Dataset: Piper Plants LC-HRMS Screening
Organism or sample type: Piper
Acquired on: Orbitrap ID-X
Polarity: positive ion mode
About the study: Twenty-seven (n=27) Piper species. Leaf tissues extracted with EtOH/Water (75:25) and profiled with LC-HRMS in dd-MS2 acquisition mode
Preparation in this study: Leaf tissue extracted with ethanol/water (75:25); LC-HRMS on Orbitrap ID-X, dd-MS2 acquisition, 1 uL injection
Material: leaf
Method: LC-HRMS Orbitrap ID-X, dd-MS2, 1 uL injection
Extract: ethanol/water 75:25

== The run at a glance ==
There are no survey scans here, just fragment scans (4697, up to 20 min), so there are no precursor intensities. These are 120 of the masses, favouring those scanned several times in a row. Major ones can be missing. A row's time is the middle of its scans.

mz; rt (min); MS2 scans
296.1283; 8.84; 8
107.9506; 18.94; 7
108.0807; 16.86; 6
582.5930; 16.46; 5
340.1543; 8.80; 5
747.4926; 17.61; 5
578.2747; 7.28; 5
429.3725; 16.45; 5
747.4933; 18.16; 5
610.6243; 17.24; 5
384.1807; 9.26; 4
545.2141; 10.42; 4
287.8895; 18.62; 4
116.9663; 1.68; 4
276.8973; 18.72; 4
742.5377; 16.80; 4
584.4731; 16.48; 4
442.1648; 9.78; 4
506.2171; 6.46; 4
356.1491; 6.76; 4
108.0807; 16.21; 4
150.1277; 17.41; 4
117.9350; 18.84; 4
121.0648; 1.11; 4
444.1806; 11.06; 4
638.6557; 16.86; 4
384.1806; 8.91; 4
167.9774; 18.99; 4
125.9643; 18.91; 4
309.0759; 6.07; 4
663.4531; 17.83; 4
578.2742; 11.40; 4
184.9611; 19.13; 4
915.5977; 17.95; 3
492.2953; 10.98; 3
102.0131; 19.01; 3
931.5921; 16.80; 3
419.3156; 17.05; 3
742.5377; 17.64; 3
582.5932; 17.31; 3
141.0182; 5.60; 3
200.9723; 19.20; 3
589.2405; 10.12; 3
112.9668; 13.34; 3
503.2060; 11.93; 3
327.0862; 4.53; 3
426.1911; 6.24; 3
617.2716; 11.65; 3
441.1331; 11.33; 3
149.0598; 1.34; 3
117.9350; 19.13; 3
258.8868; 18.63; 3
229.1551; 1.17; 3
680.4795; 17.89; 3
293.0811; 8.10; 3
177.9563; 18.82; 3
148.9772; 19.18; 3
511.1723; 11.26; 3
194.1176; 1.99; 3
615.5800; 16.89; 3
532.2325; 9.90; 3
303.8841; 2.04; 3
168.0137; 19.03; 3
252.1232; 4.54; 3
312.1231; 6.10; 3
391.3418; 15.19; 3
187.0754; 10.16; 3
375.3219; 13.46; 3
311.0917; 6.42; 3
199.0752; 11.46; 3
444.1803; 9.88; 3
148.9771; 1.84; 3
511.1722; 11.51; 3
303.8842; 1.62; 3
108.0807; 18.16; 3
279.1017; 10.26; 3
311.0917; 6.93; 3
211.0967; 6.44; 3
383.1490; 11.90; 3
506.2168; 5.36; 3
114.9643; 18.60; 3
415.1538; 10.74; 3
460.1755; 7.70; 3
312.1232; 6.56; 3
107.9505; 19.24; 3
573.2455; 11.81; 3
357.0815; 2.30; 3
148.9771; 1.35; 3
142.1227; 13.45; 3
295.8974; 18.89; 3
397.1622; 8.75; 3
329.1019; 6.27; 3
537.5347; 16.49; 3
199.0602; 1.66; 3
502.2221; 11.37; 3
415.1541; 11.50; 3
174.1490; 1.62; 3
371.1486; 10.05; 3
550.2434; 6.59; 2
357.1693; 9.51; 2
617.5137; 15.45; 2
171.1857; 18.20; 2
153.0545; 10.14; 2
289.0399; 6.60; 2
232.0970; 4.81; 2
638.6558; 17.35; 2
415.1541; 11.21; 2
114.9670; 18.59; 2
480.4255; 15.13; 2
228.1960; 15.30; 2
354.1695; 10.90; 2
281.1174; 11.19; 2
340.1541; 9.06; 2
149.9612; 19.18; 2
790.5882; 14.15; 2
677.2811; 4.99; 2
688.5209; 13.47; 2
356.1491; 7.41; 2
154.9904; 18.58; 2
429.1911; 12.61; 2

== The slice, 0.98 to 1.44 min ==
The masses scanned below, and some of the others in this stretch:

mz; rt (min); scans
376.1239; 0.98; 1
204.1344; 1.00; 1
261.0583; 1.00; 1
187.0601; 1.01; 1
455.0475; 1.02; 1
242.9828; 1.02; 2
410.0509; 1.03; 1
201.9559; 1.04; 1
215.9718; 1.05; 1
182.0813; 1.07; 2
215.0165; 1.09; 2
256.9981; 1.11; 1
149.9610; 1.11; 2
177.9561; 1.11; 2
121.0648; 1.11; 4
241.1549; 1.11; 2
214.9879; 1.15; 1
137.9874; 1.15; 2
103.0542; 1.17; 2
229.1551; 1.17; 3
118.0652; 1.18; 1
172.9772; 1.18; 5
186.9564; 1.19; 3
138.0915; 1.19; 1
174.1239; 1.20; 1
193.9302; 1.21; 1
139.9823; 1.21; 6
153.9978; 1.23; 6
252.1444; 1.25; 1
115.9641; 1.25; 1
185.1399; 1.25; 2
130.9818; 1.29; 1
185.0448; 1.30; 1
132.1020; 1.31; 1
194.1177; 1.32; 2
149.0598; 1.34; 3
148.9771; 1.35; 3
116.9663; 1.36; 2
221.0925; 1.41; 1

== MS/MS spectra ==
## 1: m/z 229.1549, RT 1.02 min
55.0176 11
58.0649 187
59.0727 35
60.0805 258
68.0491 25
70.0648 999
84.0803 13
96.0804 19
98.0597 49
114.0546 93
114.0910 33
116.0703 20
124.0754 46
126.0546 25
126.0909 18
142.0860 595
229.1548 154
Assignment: Ion formula C11H21N2O3+; adduct and structure open. Estimated probability 0.99. Class: Carboxylic acids and derivatives.
Peak assignments:
58.0649: C3H8N+
60.0805: C3H10N+
70.0648: C4H8N+
98.0597: C5H8NO+
114.0546: C5H8NO2+
124.0754: C7H10NO+
142.0860: C7H12NO2+
229.1548: precursor

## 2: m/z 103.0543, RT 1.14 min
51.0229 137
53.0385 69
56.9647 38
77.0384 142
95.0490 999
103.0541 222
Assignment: Ion formula C8H7+; adduct and structure open. Some main peaks are unassigned, so the spectrum may be mixed.

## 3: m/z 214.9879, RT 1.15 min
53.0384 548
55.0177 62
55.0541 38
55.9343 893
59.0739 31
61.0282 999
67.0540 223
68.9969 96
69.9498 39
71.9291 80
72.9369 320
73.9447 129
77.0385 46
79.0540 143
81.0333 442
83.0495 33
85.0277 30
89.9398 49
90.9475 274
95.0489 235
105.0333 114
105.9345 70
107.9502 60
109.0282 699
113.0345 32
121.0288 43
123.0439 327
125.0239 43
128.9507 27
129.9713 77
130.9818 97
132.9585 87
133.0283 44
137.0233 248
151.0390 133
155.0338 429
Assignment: No confident formula. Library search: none.

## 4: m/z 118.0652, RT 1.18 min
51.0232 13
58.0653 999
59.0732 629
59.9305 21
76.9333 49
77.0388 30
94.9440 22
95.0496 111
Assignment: Ion formula C8H8N+; adduct and structure open.

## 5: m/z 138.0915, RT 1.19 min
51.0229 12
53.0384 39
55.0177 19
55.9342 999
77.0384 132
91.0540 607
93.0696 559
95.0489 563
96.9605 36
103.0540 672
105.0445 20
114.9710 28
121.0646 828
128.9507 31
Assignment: Ion formula C8H12NO+; adduct and structure open. Estimated probability 1.00. Class: Benzene and substituted derivatives.
Peak assignments:
77.0384: C6H5+
91.0540: C7H7+
93.0696: C7H9+
95.0489: C6H7O+
103.0540: C8H7+
121.0646: C8H9O+

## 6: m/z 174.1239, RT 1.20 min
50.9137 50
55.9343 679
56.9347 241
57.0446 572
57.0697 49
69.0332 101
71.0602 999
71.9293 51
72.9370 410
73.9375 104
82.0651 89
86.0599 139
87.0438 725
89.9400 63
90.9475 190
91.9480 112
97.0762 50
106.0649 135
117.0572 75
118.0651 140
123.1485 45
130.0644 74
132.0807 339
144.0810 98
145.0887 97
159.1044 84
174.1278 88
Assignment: Likely formula C7H15N3O2 ([M+H]+, ion C7H16N3O2+). Estimated probability 0.73.
Peak assignments:
57.0446: C2H5N2+
57.0697: C4H9+
69.0332: C4H5O+
71.0602: C3H7N2+
82.0651: C5H8N+
86.0599: C4H8NO+
87.0438: C4H7O2+
97.0762: C5H9N2+

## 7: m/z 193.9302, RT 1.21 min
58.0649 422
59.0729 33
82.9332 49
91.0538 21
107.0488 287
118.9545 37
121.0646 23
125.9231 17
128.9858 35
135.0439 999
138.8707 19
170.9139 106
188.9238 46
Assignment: No confident formula. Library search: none.

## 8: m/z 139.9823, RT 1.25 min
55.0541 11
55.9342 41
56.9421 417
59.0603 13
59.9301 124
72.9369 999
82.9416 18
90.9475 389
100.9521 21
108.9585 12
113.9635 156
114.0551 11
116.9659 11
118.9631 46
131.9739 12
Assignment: Reads as inorganic or metal-containing ion. Estimated probability 0.80.

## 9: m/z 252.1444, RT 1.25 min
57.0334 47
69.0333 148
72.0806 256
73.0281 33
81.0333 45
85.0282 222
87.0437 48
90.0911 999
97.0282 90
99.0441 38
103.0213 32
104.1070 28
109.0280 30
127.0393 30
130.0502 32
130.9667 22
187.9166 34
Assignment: Ion formula C10H22NO6+; adduct and structure open. Estimated probability 1.00.
Peak assignments:
57.0334: C3H5O+
69.0333: C4H5O+
72.0806: C4H10N+
81.0333: C5H5O+
85.0282: C4H5O2+
87.0437: C4H7O2+
90.0911: C4H12NO+
97.0282: C5H5O2+

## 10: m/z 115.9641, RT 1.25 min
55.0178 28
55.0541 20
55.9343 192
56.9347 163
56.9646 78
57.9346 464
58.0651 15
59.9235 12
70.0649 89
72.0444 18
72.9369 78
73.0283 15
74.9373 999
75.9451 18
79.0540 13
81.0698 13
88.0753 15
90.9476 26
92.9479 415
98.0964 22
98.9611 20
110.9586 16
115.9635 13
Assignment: Likely nickel adduct ion: NiC2H4NO+. Estimated probability 0.86.

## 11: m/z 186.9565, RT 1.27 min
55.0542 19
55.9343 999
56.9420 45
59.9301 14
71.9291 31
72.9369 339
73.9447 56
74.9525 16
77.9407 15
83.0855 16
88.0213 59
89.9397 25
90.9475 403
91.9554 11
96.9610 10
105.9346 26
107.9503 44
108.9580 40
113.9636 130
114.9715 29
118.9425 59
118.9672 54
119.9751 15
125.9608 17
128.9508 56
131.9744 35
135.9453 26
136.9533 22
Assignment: Reads as inorganic or metal-containing ion. Estimated probability 0.80.

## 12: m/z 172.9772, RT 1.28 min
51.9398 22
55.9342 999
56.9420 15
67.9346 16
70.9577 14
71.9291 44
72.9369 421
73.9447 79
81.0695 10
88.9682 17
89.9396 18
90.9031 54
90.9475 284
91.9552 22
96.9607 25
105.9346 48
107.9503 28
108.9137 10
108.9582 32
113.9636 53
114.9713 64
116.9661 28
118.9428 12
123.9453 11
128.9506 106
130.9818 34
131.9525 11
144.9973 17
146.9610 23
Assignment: Reads as inorganic or metal-containing ion. Estimated probability 0.80.

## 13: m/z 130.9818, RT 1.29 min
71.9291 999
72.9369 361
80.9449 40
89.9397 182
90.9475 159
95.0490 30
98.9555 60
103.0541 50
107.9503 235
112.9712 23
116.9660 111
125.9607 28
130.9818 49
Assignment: Reads as inorganic or metal-containing ion. Estimated probability 0.80.

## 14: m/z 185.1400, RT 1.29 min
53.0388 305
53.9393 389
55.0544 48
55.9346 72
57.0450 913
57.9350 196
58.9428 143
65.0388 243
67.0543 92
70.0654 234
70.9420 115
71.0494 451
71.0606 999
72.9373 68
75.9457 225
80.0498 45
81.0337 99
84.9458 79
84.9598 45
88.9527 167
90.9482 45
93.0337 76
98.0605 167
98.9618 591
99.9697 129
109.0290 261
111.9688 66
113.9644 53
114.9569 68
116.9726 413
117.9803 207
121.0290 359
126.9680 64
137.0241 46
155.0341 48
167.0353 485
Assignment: Low-mass fragments fit 71.0606 C3H7N2+, 70.0654 C4H8N+, 57.0450 C2H5N2+. Often a marker: 70.0654 (proline immonium); isomers are possible. No confident formula. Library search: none.

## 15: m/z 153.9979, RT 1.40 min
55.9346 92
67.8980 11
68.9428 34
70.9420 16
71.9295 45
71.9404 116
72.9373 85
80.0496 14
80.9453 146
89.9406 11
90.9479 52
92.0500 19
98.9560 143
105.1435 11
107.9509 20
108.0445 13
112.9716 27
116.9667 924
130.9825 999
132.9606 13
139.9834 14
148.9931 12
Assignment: Reads as inorganic or metal-containing ion. Estimated probability 0.80.

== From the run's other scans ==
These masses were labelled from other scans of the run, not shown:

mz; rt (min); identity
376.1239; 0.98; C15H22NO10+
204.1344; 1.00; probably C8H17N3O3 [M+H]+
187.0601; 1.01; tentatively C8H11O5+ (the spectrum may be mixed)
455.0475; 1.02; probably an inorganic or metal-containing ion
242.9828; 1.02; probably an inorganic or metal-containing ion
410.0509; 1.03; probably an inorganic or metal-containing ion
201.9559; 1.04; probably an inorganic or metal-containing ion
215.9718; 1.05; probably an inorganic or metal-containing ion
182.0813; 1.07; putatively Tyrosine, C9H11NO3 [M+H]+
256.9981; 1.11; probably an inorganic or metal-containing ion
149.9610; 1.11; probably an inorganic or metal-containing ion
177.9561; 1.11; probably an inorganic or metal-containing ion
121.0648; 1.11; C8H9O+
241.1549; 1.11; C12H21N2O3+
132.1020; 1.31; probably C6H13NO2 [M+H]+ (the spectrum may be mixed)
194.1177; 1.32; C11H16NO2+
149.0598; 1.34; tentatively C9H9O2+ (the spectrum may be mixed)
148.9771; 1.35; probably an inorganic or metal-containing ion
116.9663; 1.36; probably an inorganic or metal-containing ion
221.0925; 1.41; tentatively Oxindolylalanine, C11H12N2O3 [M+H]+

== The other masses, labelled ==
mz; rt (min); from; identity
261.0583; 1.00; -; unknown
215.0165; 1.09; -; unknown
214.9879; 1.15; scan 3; unknown
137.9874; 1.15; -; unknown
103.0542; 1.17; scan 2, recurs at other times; probably C8H7+ (the spectrum may be mixed) (perhaps background, or a peak's tail)
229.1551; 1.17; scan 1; C11H21N2O3+
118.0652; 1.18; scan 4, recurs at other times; probably C8H8N+ (perhaps background, or a peak's tail)
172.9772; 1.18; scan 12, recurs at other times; probably an inorganic or metal-containing ion (perhaps background, or a peak's tail)
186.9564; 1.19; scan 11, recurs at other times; probably an inorganic or metal-containing ion (perhaps background, or a peak's tail)
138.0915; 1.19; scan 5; C8H12NO+
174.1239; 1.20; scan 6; probably C7H15N3O2 [M+H]+
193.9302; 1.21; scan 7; unknown
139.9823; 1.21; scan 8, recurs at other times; probably an inorganic or metal-containing ion (perhaps background, or a peak's tail)
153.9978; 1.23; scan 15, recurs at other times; probably an inorganic or metal-containing ion (perhaps background, or a peak's tail)
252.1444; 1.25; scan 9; C10H22NO6+
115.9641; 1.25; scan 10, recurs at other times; probably a nickel adduct ion (perhaps background, or a peak's tail)
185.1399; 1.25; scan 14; unknown
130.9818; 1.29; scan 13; probably an inorganic or metal-containing ion
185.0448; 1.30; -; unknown